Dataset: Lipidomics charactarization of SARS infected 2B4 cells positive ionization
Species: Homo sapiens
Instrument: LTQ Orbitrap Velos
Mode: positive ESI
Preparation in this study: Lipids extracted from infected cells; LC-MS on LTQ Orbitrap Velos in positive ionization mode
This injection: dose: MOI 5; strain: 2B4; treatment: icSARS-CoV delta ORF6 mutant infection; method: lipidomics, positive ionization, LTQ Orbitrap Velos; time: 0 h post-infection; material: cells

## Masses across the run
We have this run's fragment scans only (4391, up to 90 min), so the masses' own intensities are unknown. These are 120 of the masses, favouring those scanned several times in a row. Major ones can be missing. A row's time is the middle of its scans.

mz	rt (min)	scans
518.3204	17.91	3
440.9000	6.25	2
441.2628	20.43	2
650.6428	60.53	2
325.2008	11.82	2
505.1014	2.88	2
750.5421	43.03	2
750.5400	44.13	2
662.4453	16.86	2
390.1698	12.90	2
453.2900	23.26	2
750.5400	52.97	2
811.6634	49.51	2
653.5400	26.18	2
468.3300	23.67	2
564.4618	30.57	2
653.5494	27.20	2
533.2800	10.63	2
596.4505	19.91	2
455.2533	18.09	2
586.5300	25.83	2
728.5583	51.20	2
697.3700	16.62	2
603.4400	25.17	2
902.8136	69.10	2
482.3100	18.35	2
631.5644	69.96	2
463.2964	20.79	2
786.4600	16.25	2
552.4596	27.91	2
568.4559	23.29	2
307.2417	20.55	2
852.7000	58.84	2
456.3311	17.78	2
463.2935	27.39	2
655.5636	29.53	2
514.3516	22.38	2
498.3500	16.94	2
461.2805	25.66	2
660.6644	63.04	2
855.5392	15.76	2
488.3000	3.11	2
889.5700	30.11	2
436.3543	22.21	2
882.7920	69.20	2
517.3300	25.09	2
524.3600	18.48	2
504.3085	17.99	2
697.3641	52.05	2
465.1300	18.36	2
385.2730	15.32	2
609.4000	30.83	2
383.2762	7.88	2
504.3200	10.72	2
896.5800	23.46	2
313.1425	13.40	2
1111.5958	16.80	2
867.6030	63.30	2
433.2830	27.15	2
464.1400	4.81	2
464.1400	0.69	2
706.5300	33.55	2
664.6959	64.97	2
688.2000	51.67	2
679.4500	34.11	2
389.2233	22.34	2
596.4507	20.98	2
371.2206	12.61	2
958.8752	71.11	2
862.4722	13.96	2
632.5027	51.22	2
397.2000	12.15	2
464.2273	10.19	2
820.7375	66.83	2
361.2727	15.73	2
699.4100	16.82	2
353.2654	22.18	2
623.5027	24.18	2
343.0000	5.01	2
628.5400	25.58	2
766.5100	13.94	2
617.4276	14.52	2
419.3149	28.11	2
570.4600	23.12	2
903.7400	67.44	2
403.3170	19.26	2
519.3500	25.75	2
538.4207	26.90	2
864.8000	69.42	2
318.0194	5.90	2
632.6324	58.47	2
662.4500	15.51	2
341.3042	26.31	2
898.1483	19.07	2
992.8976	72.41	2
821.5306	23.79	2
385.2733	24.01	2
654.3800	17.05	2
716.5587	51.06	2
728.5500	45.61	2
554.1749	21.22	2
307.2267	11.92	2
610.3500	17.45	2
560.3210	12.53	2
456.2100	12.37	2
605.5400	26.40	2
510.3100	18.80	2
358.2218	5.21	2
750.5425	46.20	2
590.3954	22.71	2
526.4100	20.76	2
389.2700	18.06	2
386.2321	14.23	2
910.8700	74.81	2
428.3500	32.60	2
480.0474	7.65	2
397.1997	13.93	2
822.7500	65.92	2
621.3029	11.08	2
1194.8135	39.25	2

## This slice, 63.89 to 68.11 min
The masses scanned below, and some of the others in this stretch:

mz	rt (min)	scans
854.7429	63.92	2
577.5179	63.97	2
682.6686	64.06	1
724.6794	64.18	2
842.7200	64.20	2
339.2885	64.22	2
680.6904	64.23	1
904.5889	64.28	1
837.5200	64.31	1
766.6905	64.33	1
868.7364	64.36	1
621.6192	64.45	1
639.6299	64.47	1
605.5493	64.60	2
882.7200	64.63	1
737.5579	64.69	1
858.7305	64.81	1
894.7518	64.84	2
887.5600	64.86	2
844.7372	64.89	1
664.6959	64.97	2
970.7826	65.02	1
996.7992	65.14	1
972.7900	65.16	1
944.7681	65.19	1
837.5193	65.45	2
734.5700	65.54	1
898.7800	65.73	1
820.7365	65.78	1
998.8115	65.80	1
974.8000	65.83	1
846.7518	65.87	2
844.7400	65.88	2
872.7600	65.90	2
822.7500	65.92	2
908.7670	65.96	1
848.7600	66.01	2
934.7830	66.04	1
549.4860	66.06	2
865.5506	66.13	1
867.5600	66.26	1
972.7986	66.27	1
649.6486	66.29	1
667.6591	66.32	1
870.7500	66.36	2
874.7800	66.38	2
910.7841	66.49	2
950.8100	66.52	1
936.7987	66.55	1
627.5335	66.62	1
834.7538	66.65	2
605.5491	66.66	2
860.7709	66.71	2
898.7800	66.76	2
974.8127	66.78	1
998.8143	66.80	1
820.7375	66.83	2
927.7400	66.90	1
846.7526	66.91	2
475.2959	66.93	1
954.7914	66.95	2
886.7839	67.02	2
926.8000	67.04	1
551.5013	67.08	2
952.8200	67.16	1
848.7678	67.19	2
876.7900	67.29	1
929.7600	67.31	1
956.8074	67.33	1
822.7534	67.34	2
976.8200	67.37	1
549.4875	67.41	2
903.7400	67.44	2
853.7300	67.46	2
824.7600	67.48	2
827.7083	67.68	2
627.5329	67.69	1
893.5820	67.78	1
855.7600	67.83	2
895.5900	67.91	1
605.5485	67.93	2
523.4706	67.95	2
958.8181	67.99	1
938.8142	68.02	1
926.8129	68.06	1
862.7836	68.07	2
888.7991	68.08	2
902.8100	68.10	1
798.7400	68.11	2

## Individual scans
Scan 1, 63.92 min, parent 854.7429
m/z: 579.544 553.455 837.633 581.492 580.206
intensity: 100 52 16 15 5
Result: Composition C51H100NO8+; not identified further. A better scan would help confirm this.

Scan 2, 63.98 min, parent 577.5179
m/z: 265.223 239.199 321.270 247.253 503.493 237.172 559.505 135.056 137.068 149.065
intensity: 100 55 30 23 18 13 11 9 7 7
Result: Composition C37H69O4+; not identified further. A better scan would help confirm this.

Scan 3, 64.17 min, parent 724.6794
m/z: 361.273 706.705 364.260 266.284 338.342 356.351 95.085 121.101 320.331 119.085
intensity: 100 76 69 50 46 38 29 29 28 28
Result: By mass alone: 121.101 C9H13+, 119.085 C9H11+, 95.085 C7H11+. No formula scored well. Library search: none.

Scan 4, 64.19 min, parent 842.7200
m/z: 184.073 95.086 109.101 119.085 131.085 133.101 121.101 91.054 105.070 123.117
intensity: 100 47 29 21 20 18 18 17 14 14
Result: By mass alone: 133.101 C10H13+, 131.085 C10H11+, 123.117 C9H15+, 121.101 C9H13+, 119.085 C9H11+, 109.101 C8H13+, 105.070 C8H9+, 95.086 C7H11+, 91.054 C7H7+. Often a marker: 91.054 (benzyl or tropylium); isomers are possible. No formula scored well. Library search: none.

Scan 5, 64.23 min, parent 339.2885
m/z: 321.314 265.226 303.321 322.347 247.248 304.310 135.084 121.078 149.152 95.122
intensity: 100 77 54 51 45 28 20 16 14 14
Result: Composition C21H39O3+; not identified further. A better scan would help confirm this. Some main peaks are unassigned, so the spectrum may be mixed.

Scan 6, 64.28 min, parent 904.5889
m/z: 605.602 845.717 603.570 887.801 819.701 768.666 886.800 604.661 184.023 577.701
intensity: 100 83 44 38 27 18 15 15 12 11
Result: Tentatively the lipid PI 38:4 (C47H83O13P, [M+NH4]+).

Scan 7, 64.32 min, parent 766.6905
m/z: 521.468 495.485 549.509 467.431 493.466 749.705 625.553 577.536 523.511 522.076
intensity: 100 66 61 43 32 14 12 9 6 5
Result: Composition C47H92NO6+; not identified further. A better scan would help confirm this.

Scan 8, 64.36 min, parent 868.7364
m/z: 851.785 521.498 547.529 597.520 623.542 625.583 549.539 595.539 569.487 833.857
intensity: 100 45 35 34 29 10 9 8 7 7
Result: Best ion formula, uncertain: C55H98NO6+.

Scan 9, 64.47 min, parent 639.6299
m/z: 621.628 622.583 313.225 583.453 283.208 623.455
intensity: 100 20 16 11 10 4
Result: Best ion formula, uncertain: C41H83O4+. A better scan would help confirm this.

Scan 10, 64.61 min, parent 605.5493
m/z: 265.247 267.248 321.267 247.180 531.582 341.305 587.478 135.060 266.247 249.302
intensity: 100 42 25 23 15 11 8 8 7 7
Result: Best ion formula, uncertain: C39H73O4+. Some main peaks are unassigned, so the spectrum may be mixed.

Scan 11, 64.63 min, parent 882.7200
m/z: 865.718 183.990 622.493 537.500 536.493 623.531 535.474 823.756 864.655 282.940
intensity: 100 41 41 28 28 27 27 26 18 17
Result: Best ion formula, uncertain: C52H99NO7P+. The selected precursor is its M+2 isotope peak.

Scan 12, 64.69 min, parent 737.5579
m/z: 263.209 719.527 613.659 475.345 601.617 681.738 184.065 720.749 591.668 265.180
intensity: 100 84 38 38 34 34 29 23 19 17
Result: Best ion formula, uncertain: C42H78N2O6P+. A better scan would help confirm this.

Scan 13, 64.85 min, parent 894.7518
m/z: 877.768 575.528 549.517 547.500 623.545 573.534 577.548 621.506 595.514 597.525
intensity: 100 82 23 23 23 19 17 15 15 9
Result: Best ion formula, uncertain: C57H100NO6+.

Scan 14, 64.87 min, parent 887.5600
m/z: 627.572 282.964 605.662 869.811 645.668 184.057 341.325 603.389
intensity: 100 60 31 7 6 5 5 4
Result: Likely formula C45H85O13P ([M+Na]+, ion C45H85NaO13P+). Class: Glycerophospholipids. A better scan would help confirm this.
Peak assignments:
  627.572 C42H75O3+

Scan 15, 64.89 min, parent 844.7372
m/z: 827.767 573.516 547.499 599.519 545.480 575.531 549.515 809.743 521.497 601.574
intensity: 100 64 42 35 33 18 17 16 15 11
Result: Best ion formula, uncertain: C53H98NO6+.

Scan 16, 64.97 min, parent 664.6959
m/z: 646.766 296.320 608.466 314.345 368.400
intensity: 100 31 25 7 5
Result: Composition C44H90NO2+; not identified further. A better scan would help confirm this. Some main peaks are unassigned, so the spectrum may be mixed.

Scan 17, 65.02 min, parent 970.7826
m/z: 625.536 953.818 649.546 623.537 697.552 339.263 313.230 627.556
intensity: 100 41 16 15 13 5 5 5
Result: Best ion formula, uncertain: C63H104NO6+.
Peak assignments:
  623.537 C42H71O3+
  625.536 C45H69O+
  627.556 C38H75O6+
  697.552 C48H73O3+

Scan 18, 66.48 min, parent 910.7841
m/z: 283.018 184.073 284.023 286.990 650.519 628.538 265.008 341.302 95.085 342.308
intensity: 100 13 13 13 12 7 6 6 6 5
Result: Best ion formula, uncertain: C58H104NO6+. Some main peaks are unassigned, so the spectrum may be mixed.

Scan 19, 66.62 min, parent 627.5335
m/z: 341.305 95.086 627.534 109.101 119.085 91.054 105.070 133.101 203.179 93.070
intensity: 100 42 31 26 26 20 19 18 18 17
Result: Likely formula C41H72O5 ([M+H-H2O]+, ion C41H71O4+). Class: Glycerolipids.
Peak assignments:
  91.054 C7H7+
  93.070 C7H9+
  95.086 C7H11+
  105.070 C8H9+
  109.101 C8H13+
  119.085 C9H11+
  133.101 C10H13+
  203.179 C15H23+
  341.305 C21H41O3+
  627.534 C41H71O4+ (precursor)

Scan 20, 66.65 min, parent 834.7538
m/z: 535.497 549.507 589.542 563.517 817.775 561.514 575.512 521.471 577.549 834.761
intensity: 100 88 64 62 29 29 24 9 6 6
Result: Best ion formula, uncertain: C52H100NO6+. A better scan would help confirm this.
Peak assignments:
  561.514 C36H67NO3+•
  589.542 C35H73O6+
  834.761 C52H100NO6+ (precursor)

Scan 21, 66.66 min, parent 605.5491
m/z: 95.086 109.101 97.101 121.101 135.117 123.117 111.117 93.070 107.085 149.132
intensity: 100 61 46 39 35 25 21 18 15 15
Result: Likely formula C39H74O5 ([M+H-H2O]+, ion C39H73O4+). Class: Glycerolipids.
Peak assignments:
  93.070 C7H9+
  95.086 C7H11+
  97.101 C7H13+
  107.085 C8H11+
  109.101 C8H13+
  111.117 C8H15+
  121.101 C9H13+
  123.117 C9H15+
  135.117 C10H15+
  149.132 C11H17+

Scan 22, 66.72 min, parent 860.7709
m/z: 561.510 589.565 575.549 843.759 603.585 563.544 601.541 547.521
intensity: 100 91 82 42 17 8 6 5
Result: Best ion formula, uncertain: C54H102NO6+. A better scan would help confirm this.

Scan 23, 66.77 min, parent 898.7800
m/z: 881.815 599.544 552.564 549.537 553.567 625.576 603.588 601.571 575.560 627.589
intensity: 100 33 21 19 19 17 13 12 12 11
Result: Best ion formula, uncertain: C57H104NO6+. A better scan would help confirm this.

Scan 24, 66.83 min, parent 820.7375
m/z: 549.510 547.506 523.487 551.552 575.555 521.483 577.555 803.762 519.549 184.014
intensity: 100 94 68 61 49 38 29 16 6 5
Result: Best ion formula, uncertain: C51H98NO6+. A better scan would help confirm this.

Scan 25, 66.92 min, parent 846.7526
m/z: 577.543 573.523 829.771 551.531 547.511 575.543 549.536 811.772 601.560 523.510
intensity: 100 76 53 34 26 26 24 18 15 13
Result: Best ion formula, uncertain: C53H100NO6+.

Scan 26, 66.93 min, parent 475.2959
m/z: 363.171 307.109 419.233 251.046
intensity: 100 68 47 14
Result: Likely formula C28H43O4P ([M+H]+, ion C28H44O4P+). Class: Organic phosphoric acids and derivatives.
Possible structures for C28H43O4P [M+H]+ (probability):
  bis(2,4-ditert-butylphenyl) hydrogen phosphate, CC(C)(C)c1ccc(OP(=O)(O)Oc2ccc(C(C)(C)C)cc2C(C)(C)C)c(C(C)(C)C)c1: 36%
  other: 64%
Peak assignments:
  251.046 C12H12O4P+
  307.109 C16H20O4P+
  363.171 C20H28O4P+
  419.233 C24H36O4P+ (C4H8 lost)

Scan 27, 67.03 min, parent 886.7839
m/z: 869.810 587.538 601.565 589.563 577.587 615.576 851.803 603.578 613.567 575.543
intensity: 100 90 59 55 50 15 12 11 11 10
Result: Best ion formula, uncertain: C56H104NO6+.

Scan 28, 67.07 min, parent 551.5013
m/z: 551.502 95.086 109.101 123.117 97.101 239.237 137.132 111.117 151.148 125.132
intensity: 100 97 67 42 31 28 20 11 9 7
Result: Composition C35H67O4+; not identified further. Class: Glycerolipids.
Peak assignments:
  95.086 C7H11+
  97.101 C7H13+
  109.101 C8H13+
  111.117 C8H15+
  123.117 C9H15+
  125.132 C9H17+
  137.132 C10H17+
  151.148 C11H19+
  239.237 C16H31O+
  551.502 C35H67O4+ (precursor)

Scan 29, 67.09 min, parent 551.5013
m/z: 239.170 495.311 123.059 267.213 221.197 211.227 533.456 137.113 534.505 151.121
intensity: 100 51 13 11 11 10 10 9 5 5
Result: Composition C35H67O4+; not identified further. A better scan would help confirm this.

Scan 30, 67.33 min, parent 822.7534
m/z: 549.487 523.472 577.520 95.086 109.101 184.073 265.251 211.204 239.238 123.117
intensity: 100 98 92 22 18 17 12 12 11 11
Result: [M+NH4]+ of TG 48:1, C51H96O6 (rule-based lipid annotation).
Peak assignments:
  95.086 C7H11+
  109.101 C8H13+
  123.117 C9H15+
  239.238 C16H31O+
  265.251 C18H33O+
  523.472 C33H63O4+
  549.487 C35H65O4+
  577.520 C37H69O4+

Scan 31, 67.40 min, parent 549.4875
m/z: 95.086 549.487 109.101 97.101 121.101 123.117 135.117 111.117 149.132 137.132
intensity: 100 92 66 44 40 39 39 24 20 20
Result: Likely formula C35H66O5 ([M+H-H2O]+, ion C35H65O4+).
Peak assignments:
  95.086 C7H11+
  97.101 C7H13+
  109.101 C8H13+
  111.117 C8H15+
  121.101 C9H13+
  123.117 C9H15+
  135.117 C10H15+
  137.132 C10H17+
  149.132 C11H17+
  549.487 C35H65O4+ (precursor)

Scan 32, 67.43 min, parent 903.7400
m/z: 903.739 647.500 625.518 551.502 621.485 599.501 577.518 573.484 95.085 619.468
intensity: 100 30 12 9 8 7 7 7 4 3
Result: Best ion formula, uncertain: C57H100NaO6+.
Peak assignments:
  95.085 C7H11+
  619.468 C39H64NaO4+
  647.500 C41H68NaO4+
  903.739 C57H100NaO6+ (precursor)

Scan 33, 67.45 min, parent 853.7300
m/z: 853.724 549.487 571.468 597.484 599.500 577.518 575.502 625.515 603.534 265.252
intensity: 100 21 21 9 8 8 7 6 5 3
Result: Likely formula C53H98O6 ([M+Na]+, ion C53H98NaO6+).
Peak assignments:
  265.252 C18H33O+
  571.468 C35H64NaO4+
  597.484 C37H66NaO4+
  625.515 C39H70NaO4+
  853.724 C53H98NaO6+ (precursor)

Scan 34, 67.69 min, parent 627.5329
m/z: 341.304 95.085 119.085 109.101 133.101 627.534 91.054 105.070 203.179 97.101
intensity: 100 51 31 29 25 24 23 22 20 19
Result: Likely formula C41H72O5 ([M+H-H2O]+, ion C41H71O4+). Class: Glycerolipids.
Peak assignments:
  91.054 C7H7+
  95.085 C7H11+
  97.101 C7H13+
  105.070 C8H9+
  109.101 C8H13+
  119.085 C9H11+
  133.101 C10H13+
  203.179 C15H23+
  341.304 C21H41O3+
  627.534 C41H71O4+ (precursor)

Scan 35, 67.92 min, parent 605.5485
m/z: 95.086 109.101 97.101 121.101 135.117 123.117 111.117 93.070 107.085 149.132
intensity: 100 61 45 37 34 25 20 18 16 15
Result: Likely formula C39H74O5 ([M+H-H2O]+, ion C39H73O4+). Class: Glycerolipids.
Peak assignments:
  93.070 C7H9+
  95.086 C7H11+
  97.101 C7H13+
  107.085 C8H11+
  109.101 C8H13+
  111.117 C8H15+
  121.101 C9H13+
  123.117 C9H15+
  135.117 C10H15+
  149.132 C11H17+

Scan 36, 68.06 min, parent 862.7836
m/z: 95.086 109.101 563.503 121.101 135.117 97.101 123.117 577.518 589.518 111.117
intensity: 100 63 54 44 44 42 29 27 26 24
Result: triacylglycerol; TG 51:2; C54H100O6; [M+NH4]+.
Peak assignments:
  95.086 C7H11+
  97.101 C7H13+
  109.101 C8H13+
  111.117 C8H15+
  121.101 C9H13+
  123.117 C9H15+
  135.117 C10H15+
  563.503 C36H67O4+
  577.518 C37H69O4+
  589.518 C38H69O4+

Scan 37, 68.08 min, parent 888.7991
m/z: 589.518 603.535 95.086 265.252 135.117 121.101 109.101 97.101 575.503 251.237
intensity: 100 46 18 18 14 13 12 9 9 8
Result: triacylglycerol; TG 53:3; C56H102O6; [M+NH4]+.
Peak assignments:
  95.086 C7H11+
  97.101 C7H13+
  109.101 C8H13+
  121.101 C9H13+
  135.117 C10H15+
  251.237 C17H31O+
  265.252 C18H33O+
  575.503 C37H67O4+
  589.518 C38H69O4+
  603.535 C39H71O4+

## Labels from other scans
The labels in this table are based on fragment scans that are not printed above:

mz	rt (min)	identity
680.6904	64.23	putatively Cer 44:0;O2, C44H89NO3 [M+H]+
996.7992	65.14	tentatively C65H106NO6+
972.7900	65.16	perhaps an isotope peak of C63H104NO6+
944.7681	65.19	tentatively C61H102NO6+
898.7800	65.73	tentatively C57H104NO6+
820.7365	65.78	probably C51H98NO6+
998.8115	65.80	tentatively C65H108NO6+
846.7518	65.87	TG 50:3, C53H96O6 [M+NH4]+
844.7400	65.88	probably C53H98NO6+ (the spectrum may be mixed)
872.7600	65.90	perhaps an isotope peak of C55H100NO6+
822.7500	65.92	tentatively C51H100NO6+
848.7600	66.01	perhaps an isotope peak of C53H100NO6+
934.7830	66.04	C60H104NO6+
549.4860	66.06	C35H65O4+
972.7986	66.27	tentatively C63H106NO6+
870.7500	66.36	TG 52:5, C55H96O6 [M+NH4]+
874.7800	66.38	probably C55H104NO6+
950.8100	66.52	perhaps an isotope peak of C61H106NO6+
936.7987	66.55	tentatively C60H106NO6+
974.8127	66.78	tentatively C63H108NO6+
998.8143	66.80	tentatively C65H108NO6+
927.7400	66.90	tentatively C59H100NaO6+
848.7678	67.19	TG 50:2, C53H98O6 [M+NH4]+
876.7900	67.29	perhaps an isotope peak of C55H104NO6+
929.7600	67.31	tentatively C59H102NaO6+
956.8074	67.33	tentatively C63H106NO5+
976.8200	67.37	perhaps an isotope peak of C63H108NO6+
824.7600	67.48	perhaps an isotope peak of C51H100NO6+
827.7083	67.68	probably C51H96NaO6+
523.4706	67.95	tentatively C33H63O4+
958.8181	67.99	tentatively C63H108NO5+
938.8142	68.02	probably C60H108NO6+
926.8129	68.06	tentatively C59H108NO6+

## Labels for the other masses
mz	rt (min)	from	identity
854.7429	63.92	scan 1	probably C51H100NO8+
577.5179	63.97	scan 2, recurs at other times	probably C37H69O4+ (perhaps background, or a peak's tail)
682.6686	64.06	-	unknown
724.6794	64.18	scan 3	unknown
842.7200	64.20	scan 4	unknown
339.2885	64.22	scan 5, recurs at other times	probably C21H39O3+ (the spectrum may be mixed) (perhaps background, or a peak's tail)
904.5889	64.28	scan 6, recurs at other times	tentatively PI 38:4, C47H83O13P [M+NH4]+ (perhaps background, or a peak's tail)
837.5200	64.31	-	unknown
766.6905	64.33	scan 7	probably C47H92NO6+
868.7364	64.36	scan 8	tentatively C55H98NO6+
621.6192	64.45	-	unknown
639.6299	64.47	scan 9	tentatively C41H83O4+
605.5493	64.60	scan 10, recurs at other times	tentatively C39H73O4+ (the spectrum may be mixed) (perhaps background, or a peak's tail)
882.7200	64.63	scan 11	perhaps an isotope peak of C52H99NO7P+
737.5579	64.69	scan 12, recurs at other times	tentatively C42H78N2O6P+ (perhaps background, or a peak's tail)
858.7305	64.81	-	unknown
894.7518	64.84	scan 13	tentatively C57H100NO6+
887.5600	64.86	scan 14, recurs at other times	probably C45H85O13P [M+Na]+ (perhaps background, or a peak's tail)
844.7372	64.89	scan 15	tentatively C53H98NO6+
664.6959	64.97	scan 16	probably C44H90NO2+ (the spectrum may be mixed)
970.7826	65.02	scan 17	tentatively C63H104NO6+
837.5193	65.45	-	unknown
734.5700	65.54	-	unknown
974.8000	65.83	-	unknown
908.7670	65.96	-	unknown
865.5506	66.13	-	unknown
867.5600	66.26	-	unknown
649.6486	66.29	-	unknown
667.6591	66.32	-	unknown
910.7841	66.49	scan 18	tentatively C58H104NO6+ (the spectrum may be mixed)
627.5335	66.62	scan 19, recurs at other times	probably C41H72O5 [M+H-H2O]+ (perhaps background, or a peak's tail)
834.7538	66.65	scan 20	tentatively C52H100NO6+
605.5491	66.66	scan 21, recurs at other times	probably C39H74O5 [M+H-H2O]+ (perhaps background, or a peak's tail)
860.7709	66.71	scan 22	tentatively C54H102NO6+
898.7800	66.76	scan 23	tentatively C57H104NO6+
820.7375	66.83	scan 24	tentatively C51H98NO6+
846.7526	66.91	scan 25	tentatively C53H100NO6+
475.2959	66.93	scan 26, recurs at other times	probably C28H43O4P [M+H]+ (perhaps background, or a peak's tail)
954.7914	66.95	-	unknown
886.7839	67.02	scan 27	tentatively C56H104NO6+
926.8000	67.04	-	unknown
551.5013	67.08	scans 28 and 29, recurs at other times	C35H67O4+ (perhaps background, or a peak's tail)
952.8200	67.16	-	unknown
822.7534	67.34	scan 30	TG 48:1, C51H96O6 [M+NH4]+
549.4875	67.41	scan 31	probably C35H66O5 [M+H-H2O]+
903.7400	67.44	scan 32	tentatively C57H100NaO6+
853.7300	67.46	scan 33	probably C53H98O6 [M+Na]+
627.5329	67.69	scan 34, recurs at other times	probably C41H72O5 [M+H-H2O]+ (perhaps background, or a peak's tail)
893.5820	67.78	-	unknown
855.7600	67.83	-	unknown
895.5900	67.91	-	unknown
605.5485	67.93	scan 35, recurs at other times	probably C39H74O5 [M+H-H2O]+ (perhaps background, or a peak's tail)
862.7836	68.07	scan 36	TG 51:2, C54H100O6 [M+NH4]+
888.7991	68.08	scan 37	TG 53:3, C56H102O6 [M+NH4]+
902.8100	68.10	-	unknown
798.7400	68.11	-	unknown